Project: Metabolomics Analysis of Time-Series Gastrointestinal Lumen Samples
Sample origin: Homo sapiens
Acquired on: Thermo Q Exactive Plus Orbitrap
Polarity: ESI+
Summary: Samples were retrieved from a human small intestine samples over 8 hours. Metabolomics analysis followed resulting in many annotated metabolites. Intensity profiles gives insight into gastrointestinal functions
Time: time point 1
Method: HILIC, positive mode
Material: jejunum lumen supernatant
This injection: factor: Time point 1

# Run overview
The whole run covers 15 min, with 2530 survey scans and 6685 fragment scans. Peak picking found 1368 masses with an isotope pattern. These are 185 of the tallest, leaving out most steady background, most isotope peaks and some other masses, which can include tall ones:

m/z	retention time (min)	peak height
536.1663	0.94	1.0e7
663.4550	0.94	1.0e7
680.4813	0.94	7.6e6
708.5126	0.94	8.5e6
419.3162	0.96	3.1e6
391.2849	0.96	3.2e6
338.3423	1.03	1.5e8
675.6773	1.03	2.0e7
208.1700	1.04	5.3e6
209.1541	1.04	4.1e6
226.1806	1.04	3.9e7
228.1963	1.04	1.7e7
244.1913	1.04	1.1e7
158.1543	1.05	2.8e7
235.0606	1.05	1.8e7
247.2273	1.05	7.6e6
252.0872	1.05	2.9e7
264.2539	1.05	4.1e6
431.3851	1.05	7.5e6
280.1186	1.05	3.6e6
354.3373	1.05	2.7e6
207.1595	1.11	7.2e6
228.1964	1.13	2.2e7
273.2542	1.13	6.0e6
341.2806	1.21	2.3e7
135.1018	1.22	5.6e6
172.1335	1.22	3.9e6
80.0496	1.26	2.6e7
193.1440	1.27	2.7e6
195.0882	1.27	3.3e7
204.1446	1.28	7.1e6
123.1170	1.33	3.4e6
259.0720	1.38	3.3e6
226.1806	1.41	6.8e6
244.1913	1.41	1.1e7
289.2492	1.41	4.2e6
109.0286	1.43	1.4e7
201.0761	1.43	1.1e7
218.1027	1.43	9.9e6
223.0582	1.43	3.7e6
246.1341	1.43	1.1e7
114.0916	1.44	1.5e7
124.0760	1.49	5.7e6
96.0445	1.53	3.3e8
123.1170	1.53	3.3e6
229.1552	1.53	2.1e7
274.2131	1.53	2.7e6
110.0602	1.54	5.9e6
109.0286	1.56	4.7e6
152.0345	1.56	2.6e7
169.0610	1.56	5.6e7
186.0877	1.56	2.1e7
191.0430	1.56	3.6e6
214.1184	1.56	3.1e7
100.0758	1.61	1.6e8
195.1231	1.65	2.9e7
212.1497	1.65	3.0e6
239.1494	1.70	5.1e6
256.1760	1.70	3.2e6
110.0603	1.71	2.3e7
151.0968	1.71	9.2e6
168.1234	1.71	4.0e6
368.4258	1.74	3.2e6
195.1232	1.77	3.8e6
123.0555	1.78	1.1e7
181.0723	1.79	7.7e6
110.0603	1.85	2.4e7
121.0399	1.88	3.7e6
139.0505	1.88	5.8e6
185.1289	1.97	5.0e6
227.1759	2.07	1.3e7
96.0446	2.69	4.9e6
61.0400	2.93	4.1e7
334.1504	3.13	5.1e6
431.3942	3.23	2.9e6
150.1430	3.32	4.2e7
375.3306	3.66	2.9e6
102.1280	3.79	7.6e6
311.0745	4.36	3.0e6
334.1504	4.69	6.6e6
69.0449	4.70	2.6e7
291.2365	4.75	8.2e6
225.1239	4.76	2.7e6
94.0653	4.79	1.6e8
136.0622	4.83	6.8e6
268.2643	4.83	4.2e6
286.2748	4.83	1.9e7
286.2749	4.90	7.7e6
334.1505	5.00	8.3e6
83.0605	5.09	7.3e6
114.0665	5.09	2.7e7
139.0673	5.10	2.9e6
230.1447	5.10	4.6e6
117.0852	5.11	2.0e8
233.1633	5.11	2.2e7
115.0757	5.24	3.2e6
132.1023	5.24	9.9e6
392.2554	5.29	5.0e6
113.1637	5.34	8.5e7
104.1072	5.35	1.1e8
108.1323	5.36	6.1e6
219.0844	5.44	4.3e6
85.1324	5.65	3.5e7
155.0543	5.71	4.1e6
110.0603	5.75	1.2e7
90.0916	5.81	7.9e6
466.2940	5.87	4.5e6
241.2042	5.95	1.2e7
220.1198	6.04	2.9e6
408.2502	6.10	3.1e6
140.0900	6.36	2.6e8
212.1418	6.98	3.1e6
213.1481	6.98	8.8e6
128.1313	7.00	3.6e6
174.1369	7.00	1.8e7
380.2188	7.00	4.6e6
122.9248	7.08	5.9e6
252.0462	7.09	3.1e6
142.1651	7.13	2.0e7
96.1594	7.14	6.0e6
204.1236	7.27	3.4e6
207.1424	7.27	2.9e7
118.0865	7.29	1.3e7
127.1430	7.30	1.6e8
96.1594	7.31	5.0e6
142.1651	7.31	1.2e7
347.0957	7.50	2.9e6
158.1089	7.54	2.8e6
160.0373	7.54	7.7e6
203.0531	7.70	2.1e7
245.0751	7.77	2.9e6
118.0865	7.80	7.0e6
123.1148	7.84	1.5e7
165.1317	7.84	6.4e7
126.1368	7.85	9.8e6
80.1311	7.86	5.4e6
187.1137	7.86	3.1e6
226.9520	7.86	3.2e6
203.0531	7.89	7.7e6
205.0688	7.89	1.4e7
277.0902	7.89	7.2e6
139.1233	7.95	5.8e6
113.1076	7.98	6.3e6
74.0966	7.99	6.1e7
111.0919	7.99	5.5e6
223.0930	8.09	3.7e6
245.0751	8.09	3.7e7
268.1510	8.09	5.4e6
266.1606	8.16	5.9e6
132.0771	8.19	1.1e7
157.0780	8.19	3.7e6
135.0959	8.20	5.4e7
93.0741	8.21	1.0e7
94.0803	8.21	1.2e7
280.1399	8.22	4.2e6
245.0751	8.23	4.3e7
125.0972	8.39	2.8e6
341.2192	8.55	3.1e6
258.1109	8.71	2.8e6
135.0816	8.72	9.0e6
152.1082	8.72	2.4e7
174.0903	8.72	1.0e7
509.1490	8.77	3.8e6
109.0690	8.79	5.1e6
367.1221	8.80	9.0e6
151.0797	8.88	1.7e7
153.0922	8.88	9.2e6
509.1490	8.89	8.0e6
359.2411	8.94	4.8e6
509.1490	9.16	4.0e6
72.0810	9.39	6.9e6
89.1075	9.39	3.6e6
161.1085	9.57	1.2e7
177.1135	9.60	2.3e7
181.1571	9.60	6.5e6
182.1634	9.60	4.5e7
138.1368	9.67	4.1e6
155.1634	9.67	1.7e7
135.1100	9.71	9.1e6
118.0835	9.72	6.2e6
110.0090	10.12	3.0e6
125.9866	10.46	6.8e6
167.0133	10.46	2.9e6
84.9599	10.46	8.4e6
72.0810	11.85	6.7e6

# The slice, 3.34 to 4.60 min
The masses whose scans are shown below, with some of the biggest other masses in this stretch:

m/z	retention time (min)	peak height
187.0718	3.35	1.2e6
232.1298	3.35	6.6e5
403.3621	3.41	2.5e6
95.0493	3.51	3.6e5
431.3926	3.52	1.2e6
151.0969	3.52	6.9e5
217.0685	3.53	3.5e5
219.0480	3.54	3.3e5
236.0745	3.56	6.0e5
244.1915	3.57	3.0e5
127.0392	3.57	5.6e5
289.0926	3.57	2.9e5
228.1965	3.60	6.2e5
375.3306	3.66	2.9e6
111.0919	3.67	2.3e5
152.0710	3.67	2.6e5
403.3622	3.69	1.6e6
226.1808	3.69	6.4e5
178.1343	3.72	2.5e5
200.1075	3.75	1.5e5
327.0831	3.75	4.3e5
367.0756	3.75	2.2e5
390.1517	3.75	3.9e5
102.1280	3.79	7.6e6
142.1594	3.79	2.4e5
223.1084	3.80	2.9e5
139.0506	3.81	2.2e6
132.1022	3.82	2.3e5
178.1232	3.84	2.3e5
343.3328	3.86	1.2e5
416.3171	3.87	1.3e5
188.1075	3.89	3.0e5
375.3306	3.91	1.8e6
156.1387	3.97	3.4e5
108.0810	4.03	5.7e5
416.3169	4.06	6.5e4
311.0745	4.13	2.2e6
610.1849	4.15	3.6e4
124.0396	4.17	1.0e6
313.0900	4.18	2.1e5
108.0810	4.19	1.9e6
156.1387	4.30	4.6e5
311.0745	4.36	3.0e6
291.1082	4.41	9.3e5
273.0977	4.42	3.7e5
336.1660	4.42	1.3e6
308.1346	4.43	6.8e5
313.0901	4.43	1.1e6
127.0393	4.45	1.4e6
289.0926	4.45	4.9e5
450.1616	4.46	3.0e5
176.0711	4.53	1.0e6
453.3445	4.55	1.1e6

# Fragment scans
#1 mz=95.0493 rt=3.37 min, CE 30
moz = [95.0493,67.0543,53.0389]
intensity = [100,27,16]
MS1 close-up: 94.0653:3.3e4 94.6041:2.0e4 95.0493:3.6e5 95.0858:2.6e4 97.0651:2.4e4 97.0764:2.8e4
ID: Ion C6H7O+, likely [M+H]+ of C6H6O; structure open.
Fragment ions: 95.0493 precursor; 67.0543 C5H7+ (loss of CO); 53.0389 C4H5+ (loss of C2H2O)
Possible structures for C6H6O [M+H]+ (probability): Phenol, Oc1ccccc1 (41%); bicyclo[2.2.0]hex-5-en-2-one, O=C1CC2C=CC12 (4%); other (55%)

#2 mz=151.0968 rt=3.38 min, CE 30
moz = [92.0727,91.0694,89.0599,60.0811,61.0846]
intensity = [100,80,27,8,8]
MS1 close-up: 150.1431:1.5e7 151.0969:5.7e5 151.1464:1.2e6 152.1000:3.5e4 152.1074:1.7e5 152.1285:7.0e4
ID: Ion formula C6H15O4+; adduct and structure open. Much of the strong signal is not assigned to this ion. The spectrum may be mixed.

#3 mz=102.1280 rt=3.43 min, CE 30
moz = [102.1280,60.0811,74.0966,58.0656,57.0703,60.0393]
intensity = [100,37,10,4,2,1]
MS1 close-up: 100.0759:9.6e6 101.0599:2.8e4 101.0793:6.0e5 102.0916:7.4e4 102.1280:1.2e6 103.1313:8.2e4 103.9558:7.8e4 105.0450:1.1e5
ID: Ion formula C6H16N+; adduct and structure open.
Fragment ions: 102.1280 precursor; 74.0966 C4H12N+ (loss of C2H4); 60.0811 C3H10N+ (loss of C3H6); 58.0656 C3H8N+ (loss of C3H8); 57.0703 C4H9+ (loss of C2H7N)

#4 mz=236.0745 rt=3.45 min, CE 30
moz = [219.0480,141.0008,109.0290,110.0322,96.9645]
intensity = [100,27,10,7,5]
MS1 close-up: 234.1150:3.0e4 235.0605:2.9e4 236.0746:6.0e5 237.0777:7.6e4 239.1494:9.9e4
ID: Ion formula C12H14NO2S+; adduct and structure open.
Fragment ions: 219.0480 C12H11O2S+ (loss of NH3); 141.0008 C6H5O2S+ (loss of C6H9N); 109.0290 C6H5O2+

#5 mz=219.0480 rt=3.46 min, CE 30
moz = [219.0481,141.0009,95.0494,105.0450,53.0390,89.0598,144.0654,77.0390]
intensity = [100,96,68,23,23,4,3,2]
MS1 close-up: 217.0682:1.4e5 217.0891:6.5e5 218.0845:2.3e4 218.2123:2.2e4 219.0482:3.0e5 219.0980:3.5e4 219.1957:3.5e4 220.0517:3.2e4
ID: Ion C12H11O2S+, likely [M+H]+ of C12H10O2S; structure open.
Fragment ions: 219.0481 precursor; 141.0009 C6H5O2S+ (loss of C6H6); 95.0494 C6H7O+; 53.0390 C4H5+
Possible structures for C12H10O2S [M+H]+ (probability): Diphenylsulfone, O=S(=O)(c1ccccc1)c1ccccc1 (45%); other (55%)

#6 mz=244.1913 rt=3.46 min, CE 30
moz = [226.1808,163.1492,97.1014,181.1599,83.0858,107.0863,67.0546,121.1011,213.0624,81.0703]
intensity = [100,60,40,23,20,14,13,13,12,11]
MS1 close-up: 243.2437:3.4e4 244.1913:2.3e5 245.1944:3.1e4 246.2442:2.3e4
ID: Ion C13H26NO3+, likely [M+H]+ of C13H25NO3; structure open.
Fragment ions: 226.1808 C13H24NO2+ (loss of H2O); 181.1599 C12H21O+ (loss of CH5NO2); 163.1492 C12H19+; 121.1011 C9H13+; 107.0863 C8H11+; 97.1014 C7H13+; 83.0858 C6H11+; 81.0703 C6H9+; 67.0546 C5H7+
Possible structures for C13H25NO3 [M+H]+ (probability): 12-formamidododecanoic acid, O=CNCCCCCCCCCCCC(=O)O (16%); N-Undecanoylglycine, CCCCCCCCCCC(=O)NCC(=O)O (9%); 13-amino-13-oxotridecanoic acid, NC(=O)CCCCCCCCCCCC(=O)O (in silico) (3%); other (72%)

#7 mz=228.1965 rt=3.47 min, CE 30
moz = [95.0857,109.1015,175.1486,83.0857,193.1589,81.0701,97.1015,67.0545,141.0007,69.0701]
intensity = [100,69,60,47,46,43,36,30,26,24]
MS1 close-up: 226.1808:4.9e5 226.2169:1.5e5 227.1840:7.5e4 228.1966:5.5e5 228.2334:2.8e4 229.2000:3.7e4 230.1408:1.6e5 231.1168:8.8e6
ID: Ion formula C13H26NO2+; adduct and structure open.
Fragment ions: 193.1589 C13H21O+ (loss of H2O + NH3); 175.1486 C13H19+ (loss of 2 H2O + NH3); 109.1015 C8H13+; 97.1015 C7H13+; 95.0857 C7H11+; 83.0857 C6H11+; 81.0701 C6H9+; 69.0701 C5H9+; 67.0545 C5H7+

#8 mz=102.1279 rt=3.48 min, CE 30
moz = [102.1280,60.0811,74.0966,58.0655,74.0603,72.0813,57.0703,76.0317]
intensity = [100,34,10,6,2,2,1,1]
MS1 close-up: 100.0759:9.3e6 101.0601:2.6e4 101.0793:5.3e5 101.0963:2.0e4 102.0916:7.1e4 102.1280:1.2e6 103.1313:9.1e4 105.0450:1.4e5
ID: Ion formula C6H16N+; adduct and structure open.
Fragment ions: 102.1280 precursor; 74.0966 C4H12N+ (loss of C2H4); 72.0813 C4H10N+ (loss of C2H6); 60.0811 C3H10N+ (loss of C3H6); 58.0655 C3H8N+ (loss of C3H8)

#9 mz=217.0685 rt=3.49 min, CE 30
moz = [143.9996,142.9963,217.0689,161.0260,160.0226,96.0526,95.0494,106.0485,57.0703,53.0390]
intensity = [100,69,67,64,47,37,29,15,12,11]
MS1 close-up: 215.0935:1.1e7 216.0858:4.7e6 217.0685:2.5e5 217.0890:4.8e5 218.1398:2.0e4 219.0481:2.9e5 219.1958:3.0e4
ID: Low-mass fragments fit 57.0703 C4H9+, 53.0390 C4H5+. The spectrum may be mixed.

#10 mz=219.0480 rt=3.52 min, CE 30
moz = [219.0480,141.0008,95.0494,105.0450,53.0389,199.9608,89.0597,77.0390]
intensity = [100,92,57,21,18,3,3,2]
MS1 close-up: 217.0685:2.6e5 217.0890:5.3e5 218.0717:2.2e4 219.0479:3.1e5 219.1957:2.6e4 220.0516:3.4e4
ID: Ion C12H11O2S+, likely [M+H]+ of C12H10O2S; structure open.
Fragment ions: 219.0480 precursor; 141.0008 C6H5O2S+ (loss of C6H6); 95.0494 C6H7O+; 53.0389 C4H5+
Possible structures for C12H10O2S [M+H]+ (probability): Diphenylsulfone, O=S(=O)(c1ccccc1)c1ccccc1 (45%); other (55%)

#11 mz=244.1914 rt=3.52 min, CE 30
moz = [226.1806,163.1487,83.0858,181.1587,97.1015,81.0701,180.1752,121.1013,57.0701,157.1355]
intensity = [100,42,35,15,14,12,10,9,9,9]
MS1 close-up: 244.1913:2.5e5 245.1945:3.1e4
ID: Ion formula C13H26NO3+; adduct and structure open.
Fragment ions: 226.1806 C13H24NO2+ (loss of H2O); 181.1587 C12H21O+ (loss of CH5NO2); 180.1752 C12H22N+ (loss of CH2O2 + H2O); 163.1487 C12H19+; 121.1013 C9H13+; 97.1015 C7H13+; 83.0858 C6H11+; 81.0701 C6H9+; 57.0701 C4H9+

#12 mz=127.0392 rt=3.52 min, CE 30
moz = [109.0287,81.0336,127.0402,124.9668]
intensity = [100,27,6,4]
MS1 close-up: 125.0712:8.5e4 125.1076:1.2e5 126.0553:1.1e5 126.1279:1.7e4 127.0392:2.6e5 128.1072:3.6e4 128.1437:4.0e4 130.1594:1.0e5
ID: Ion formula C6H7O3+; adduct and structure open. May be an in-source fragment.
Fragment ions: 127.0402 precursor; 109.0287 C6H5O2+ (loss of H2O); 81.0336 C5H5O+ (loss of CH2O2)

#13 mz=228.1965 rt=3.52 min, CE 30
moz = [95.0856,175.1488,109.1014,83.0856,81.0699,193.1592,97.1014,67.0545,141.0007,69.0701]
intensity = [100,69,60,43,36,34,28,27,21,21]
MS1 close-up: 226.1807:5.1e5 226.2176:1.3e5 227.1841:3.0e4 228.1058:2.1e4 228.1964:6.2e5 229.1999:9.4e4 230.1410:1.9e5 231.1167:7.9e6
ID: Ion formula C13H26NO2+; adduct and structure open.
Fragment ions: 193.1592 C13H21O+ (loss of H2O + NH3); 175.1488 C13H19+ (loss of 2 H2O + NH3); 109.1014 C8H13+; 97.1014 C7H13+; 95.0856 C7H11+; 83.0856 C6H11+; 81.0699 C6H9+; 69.0701 C5H9+; 67.0545 C5H7+

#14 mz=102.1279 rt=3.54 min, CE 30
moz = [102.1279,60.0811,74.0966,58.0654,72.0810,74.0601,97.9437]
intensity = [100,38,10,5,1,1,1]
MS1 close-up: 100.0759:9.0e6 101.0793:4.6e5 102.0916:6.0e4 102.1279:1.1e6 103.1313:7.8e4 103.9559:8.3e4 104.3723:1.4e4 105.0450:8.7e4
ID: Ion formula C6H16N+; adduct and structure open.
Fragment ions: 102.1279 precursor; 74.0966 C4H12N+ (loss of C2H4); 60.0811 C3H10N+ (loss of C3H6); 58.0654 C3H8N+ (loss of C3H8)

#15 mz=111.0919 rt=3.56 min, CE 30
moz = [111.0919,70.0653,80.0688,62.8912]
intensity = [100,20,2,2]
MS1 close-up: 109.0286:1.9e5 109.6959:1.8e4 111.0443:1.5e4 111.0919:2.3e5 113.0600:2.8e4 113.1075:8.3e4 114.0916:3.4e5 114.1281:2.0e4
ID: Ion formula C6H11N2+; adduct and structure open.
Fragment ions: 111.0919 precursor; 70.0653 C4H8N+ (loss of C2H3N)

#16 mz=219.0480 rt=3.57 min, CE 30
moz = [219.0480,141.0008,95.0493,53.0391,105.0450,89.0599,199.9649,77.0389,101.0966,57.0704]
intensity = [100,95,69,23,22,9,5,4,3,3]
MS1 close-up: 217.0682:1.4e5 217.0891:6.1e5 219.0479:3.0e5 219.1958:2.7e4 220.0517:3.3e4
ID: Ion C12H11O2S+, likely [M+H]+ of C12H10O2S; structure open.
Fragment ions: 219.0480 precursor; 141.0008 C6H5O2S+ (loss of C6H6); 95.0493 C6H7O+; 53.0391 C4H5+
Possible structures for C12H10O2S [M+H]+ (probability): Diphenylsulfone, O=S(=O)(c1ccccc1)c1ccccc1 (45%); other (55%)

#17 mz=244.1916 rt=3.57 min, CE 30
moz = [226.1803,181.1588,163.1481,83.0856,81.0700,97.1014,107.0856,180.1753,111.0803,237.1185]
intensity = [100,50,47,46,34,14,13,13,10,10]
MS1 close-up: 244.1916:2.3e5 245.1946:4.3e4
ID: Ion C13H26NO3+, likely [M+H]+ of C13H25NO3; structure open.
Fragment ions: 226.1803 C13H24NO2+ (loss of H2O); 181.1588 C12H21O+ (loss of CH5NO2); 180.1753 C12H22N+ (loss of CH2O2 + H2O); 163.1481 C12H19+; 111.0803 C7H11O+; 107.0856 C8H11+; 97.1014 C7H13+; 83.0856 C6H11+; 81.0700 C6H9+
Possible structures for C13H25NO3 [M+H]+ (probability): 12-formamidododecanoic acid, O=CNCCCCCCCCCCCC(=O)O (16%); N-Undecanoylglycine, CCCCCCCCCCC(=O)NCC(=O)O (9%); 13-amino-13-oxotridecanoic acid, NC(=O)CCCCCCCCCCCC(=O)O (in silico) (3%); other (72%)

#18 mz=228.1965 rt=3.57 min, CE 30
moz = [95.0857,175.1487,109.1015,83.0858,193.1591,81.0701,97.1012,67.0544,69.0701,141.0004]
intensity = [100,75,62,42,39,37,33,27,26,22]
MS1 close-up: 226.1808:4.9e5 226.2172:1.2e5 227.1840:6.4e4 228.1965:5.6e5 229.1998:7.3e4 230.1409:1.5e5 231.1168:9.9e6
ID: Ion formula C13H26NO2+; adduct and structure open. Class: Fatty Acyls.
Fragment ions: 193.1591 C13H21O+ (loss of H2O + NH3); 175.1487 C13H19+ (loss of 2 H2O + NH3); 109.1015 C8H13+; 97.1012 C7H13+; 95.0857 C7H11+; 83.0858 C6H11+; 81.0701 C6H9+; 69.0701 C5H9+; 67.0544 C5H7+

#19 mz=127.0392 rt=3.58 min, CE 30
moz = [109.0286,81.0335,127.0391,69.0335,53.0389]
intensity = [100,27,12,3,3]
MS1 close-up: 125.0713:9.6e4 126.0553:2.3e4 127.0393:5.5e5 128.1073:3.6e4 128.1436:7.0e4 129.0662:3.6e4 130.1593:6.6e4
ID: Ion formula C6H7O3+; adduct and structure open.
Fragment ions: 127.0391 precursor; 109.0286 C6H5O2+ (loss of H2O); 81.0335 C5H5O+ (loss of CH2O2)

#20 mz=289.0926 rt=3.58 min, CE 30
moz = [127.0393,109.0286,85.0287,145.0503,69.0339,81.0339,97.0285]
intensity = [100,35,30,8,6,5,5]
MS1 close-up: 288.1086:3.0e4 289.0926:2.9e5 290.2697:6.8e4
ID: Ion formula C12H17O8+; adduct and structure open.
Fragment ions: 145.0503 C6H9O4+; 127.0393 C6H7O3+; 109.0286 C6H5O2+; 97.0285 C5H5O2+; 85.0287 C4H5O2+; 81.0339 C5H5O+; 69.0339 C4H5O+

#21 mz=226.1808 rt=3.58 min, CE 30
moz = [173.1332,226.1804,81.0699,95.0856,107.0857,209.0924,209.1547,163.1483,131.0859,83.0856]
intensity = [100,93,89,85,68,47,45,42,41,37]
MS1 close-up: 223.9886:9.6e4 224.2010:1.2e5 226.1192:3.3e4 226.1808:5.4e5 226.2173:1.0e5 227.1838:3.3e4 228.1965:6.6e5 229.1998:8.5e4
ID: Ion formula C13H24NO2+; adduct and structure open.
Fragment ions: 226.1804 precursor; 209.1547 C13H21O2+ (loss of NH3); 173.1332 C13H17+ (loss of 2 H2O + NH3); 163.1483 C12H19+ (loss of CH5NO2); 131.0859 C10H11+; 107.0857 C8H11+; 95.0856 C7H11+; 83.0856 C6H11+; 81.0699 C6H9+

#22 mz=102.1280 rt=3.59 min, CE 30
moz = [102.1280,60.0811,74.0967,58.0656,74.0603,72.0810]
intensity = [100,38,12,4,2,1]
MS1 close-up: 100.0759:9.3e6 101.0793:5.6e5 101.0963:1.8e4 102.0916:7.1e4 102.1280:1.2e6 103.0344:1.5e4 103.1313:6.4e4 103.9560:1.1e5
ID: Ion formula C6H16N+; adduct and structure open.
Fragment ions: 102.1280 precursor; 74.0967 C4H12N+ (loss of C2H4); 60.0811 C3H10N+ (loss of C3H6); 58.0656 C3H8N+ (loss of C3H8)

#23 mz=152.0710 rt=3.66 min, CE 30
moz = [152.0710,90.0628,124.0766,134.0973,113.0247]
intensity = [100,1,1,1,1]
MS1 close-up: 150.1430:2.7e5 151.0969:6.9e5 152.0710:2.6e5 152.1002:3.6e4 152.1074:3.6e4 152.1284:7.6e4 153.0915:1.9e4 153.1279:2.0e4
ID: Ion formula probably C8H10NO2+.

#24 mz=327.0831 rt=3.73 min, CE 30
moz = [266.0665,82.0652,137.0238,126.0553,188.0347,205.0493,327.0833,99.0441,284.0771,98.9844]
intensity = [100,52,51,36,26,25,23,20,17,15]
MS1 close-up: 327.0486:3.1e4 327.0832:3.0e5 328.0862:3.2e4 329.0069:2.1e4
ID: Precursor ion composition C13H15N2O8+; no structure assigned.
Fragment ions: 327.0833 precursor; 284.0771 C12H14NO7+ (loss of HNCO); 266.0665 C12H12NO6+ (loss of CH3NO2); 205.0493 C11H9O4+; 188.0347 C10H6NO3+; 137.0238 C7H5O3+; 126.0553 C6H8NO2+; 99.0441 C5H7O2+; 82.0652 C5H8N+

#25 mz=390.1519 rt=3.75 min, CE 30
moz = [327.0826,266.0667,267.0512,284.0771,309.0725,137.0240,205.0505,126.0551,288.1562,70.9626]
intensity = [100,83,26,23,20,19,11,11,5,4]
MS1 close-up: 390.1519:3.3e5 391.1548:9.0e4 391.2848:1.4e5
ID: Candidate ion formulas, none certain: C15H24N3O9+, score 0.89. Top candidate: [M+H]+ of C15H23N3O9. Assuming C15H24N3O9+: assigned ions: 327.0826 C13H15N2O8+, 309.0725 C13H13N2O7+, 288.1562 C12H22N3O5+, 284.0771 C12H14NO7+, 267.0512 C12H11O7+, 266.0667 C12H12NO6+, 205.0505 C11H9O4+, 137.0240 C7H5O3+, 126.0551 C6H8NO2+.

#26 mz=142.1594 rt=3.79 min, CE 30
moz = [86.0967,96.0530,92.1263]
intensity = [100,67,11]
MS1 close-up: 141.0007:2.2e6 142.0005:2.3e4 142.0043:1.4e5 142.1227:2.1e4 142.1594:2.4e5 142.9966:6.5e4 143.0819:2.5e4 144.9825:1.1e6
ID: Ion formula C9H20N+; adduct and structure open.
Fragment ions: 86.0967 C5H12N+ (loss of C4H8)

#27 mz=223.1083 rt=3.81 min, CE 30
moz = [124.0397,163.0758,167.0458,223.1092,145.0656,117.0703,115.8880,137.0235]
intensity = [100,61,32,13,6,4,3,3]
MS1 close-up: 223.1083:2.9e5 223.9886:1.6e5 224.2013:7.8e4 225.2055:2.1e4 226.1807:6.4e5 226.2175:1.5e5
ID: Ion C11H15N2O3+, likely [M+H]+ of C11H14N2O3; structure open.
Fragment ions: 223.1092 precursor; 167.0458 C7H7N2O3+ (loss of C4H8); 163.0758 C10H11O2+ (loss of CH4N2O); 145.0656 C10H9O+ (loss of CH6N2O2); 124.0397 C6H6NO2+ (loss of C5H9NO)

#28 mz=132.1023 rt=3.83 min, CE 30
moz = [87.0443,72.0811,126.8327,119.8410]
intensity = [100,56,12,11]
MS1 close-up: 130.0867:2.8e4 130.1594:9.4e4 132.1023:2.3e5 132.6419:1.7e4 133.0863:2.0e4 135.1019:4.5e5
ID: Ion C6H14NO2+, likely [M+H]+ of C6H13NO2; structure open.
Fragment ions: 87.0443 C4H7O2+ (loss of C2H7N); 72.0811 C4H10N+ (loss of C2H4O2)
Possible structures for C6H13NO2 [M+H]+ (probability): 2-(dimethylamino)ethyl acetate, CC(=O)OCCN(C)C (27%); other (73%)

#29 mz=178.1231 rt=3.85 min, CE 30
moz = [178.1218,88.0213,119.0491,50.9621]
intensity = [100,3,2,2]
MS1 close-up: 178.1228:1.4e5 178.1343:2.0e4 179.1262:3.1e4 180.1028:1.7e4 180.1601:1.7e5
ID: Ion formula probably C11H16NO+.

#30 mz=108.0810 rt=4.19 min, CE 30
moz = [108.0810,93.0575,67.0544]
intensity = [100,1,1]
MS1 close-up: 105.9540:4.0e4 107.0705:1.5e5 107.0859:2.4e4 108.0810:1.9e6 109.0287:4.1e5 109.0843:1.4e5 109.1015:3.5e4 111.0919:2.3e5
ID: Ion formula C7H10N+; adduct and structure open.
Fragment ions: 108.0810 precursor; 93.0575 C6H7N+•; 67.0544 C5H7+ (loss of C2H3N)

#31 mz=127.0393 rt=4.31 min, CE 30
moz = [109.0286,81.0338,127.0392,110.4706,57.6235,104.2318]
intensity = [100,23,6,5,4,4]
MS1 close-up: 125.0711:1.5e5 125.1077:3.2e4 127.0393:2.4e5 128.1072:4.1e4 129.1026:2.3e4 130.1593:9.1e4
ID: Ion formula C6H7O3+; adduct and structure open.
Fragment ions: 127.0392 precursor; 109.0286 C6H5O2+ (loss of H2O); 81.0338 C5H5O+ (loss of CH2O2)

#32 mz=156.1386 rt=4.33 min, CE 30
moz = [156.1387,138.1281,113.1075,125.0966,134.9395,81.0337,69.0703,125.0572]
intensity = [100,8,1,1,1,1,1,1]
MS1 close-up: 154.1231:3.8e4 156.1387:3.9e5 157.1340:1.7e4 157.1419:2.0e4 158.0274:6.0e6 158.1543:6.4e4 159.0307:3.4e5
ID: Ion C9H18NO+, likely [M+H]+ of C9H17NO; structure open.
Fragment ions: 156.1387 precursor; 138.1281 C9H16N+ (loss of H2O); 125.0966 C8H13O+ (loss of CH5N); 81.0337 C5H5O+; 69.0703 C5H9+ (loss of C4H9NO)

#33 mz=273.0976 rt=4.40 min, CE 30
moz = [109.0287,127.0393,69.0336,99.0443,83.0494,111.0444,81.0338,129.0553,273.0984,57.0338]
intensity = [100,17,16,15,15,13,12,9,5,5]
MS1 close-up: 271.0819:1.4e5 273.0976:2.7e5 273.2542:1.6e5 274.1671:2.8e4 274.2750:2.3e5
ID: Ion formula C12H17O7+; adduct and structure open.
Fragment ions: 273.0984 precursor; 129.0553 C6H9O3+; 127.0393 C6H7O3+; 111.0444 C6H7O2+; 109.0287 C6H5O2+; 99.0443 C5H7O2+; 83.0494 C5H7O+; 81.0338 C5H5O+; 69.0336 C4H5O+; 57.0338 C3H5O+

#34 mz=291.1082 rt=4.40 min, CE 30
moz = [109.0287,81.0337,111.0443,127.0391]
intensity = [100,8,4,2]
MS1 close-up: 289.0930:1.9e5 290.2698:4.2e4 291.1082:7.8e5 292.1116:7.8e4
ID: Ion C12H19O8+, likely [M+H]+ of C12H18O8; structure open.
Fragment ions: 109.0287 C6H5O2+; 81.0337 C5H5O+
Possible structures for C12H18O8 [M+H]+ (probability): O=Cc1ccc(COCC(O)C(O)C(O)C(O)CO)o1 (48%); other (52%)

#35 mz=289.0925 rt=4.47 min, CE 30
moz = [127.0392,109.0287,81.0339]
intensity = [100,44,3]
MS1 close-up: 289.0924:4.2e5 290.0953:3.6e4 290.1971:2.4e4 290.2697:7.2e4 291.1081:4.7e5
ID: Ion formula C12H17O8+; adduct and structure open.
Fragment ions: 127.0392 C6H7O3+; 109.0287 C6H5O2+

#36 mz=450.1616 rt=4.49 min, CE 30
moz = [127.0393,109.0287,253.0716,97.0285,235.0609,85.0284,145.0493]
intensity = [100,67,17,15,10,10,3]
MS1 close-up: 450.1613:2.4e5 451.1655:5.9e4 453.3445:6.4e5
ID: Ion C18H28NO12+, likely [M+NH4]+ of C18H24O12; structure open.
Fragment ions: 253.0716 C12H13O6+; 235.0609 C12H11O5+; 127.0393 C6H7O3+; 109.0287 C6H5O2+; 97.0285 C5H5O2+; 85.0284 C4H5O2+

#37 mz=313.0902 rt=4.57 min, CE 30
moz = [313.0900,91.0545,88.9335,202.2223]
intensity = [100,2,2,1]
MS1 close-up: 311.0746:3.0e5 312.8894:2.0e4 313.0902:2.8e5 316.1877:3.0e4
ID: Comes out with scan 34, and together they fit one molecule, C12H18O8, as [M+H]+ there and [M+Na]+ here. So this ion is probably C12H18NaO8+.

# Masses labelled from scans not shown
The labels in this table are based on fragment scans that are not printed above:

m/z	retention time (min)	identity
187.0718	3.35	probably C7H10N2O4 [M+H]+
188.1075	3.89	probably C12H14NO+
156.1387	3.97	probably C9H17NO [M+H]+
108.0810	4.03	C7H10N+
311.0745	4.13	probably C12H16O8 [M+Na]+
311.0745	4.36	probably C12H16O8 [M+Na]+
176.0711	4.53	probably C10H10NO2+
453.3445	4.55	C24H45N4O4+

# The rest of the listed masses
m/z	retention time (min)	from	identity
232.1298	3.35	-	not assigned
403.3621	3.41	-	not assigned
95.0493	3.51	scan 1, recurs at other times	probably C6H6O [M+H]+ (perhaps background, or a peak's tail)
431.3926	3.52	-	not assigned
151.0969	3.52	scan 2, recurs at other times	probably C6H15O4+ (the spectrum may be mixed) (perhaps background, or a peak's tail)
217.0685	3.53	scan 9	not assigned
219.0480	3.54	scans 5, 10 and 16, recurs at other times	probably C12H10O2S [M+H]+ (perhaps background, or a peak's tail)
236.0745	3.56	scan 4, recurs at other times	C12H14NO2S+ (perhaps background, or a peak's tail)
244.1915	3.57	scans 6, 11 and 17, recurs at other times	probably C13H25NO3 [M+H]+ (perhaps background, or a peak's tail)
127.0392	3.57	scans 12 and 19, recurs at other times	C6H7O3+ (perhaps background, or a peak's tail)
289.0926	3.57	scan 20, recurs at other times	C12H17O8+ (perhaps background, or a peak's tail)
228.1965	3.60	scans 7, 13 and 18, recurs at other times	C13H26NO2+ (perhaps background, or a peak's tail)
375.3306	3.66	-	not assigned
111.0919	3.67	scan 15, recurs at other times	C6H11N2+ (perhaps background, or a peak's tail)
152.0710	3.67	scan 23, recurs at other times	tentatively C8H10NO2+ (perhaps background, or a peak's tail)
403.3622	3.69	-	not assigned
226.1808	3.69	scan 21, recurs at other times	C13H24NO2+ (perhaps background, or a peak's tail)
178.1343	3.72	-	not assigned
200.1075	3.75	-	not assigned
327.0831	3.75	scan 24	C13H15N2O8+
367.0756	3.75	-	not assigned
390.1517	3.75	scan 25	not assigned
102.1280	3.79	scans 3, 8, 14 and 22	C6H16N+
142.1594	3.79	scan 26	C9H20N+
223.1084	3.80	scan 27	probably C11H14N2O3 [M+H]+
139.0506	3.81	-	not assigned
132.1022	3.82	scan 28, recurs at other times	probably C6H13NO2 [M+H]+ (perhaps background, or a peak's tail)
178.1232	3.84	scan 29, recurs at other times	tentatively C11H16NO+ (perhaps background, or a peak's tail)
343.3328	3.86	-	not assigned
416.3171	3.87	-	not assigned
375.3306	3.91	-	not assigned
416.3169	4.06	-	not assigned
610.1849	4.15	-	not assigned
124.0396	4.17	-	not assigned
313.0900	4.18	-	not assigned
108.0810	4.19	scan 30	C7H10N+
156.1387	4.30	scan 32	probably C9H17NO [M+H]+
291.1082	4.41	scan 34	probably C12H18O8 [M+H]+
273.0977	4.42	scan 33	C12H17O7+
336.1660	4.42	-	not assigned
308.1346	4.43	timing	probably [M+NH4]+ of the molecule that gives 291.1082 (C12H18O8)
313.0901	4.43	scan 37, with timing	probably [M+Na]+ of the molecule that gives 291.1082 (C12H18O8)
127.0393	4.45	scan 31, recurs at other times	C6H7O3+ (perhaps background, or a peak's tail)
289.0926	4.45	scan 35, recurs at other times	C12H17O8+ (perhaps background, or a peak's tail)
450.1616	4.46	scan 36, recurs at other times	probably C18H24O12 [M+NH4]+ (perhaps background, or a peak's tail)

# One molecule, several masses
- At 4.41 min, 3 masses probably come from one molecule, C12H18O8: 291.1082 [M+H]+, 313.0901 [M+Na]+ and 308.1346 [M+NH4]+.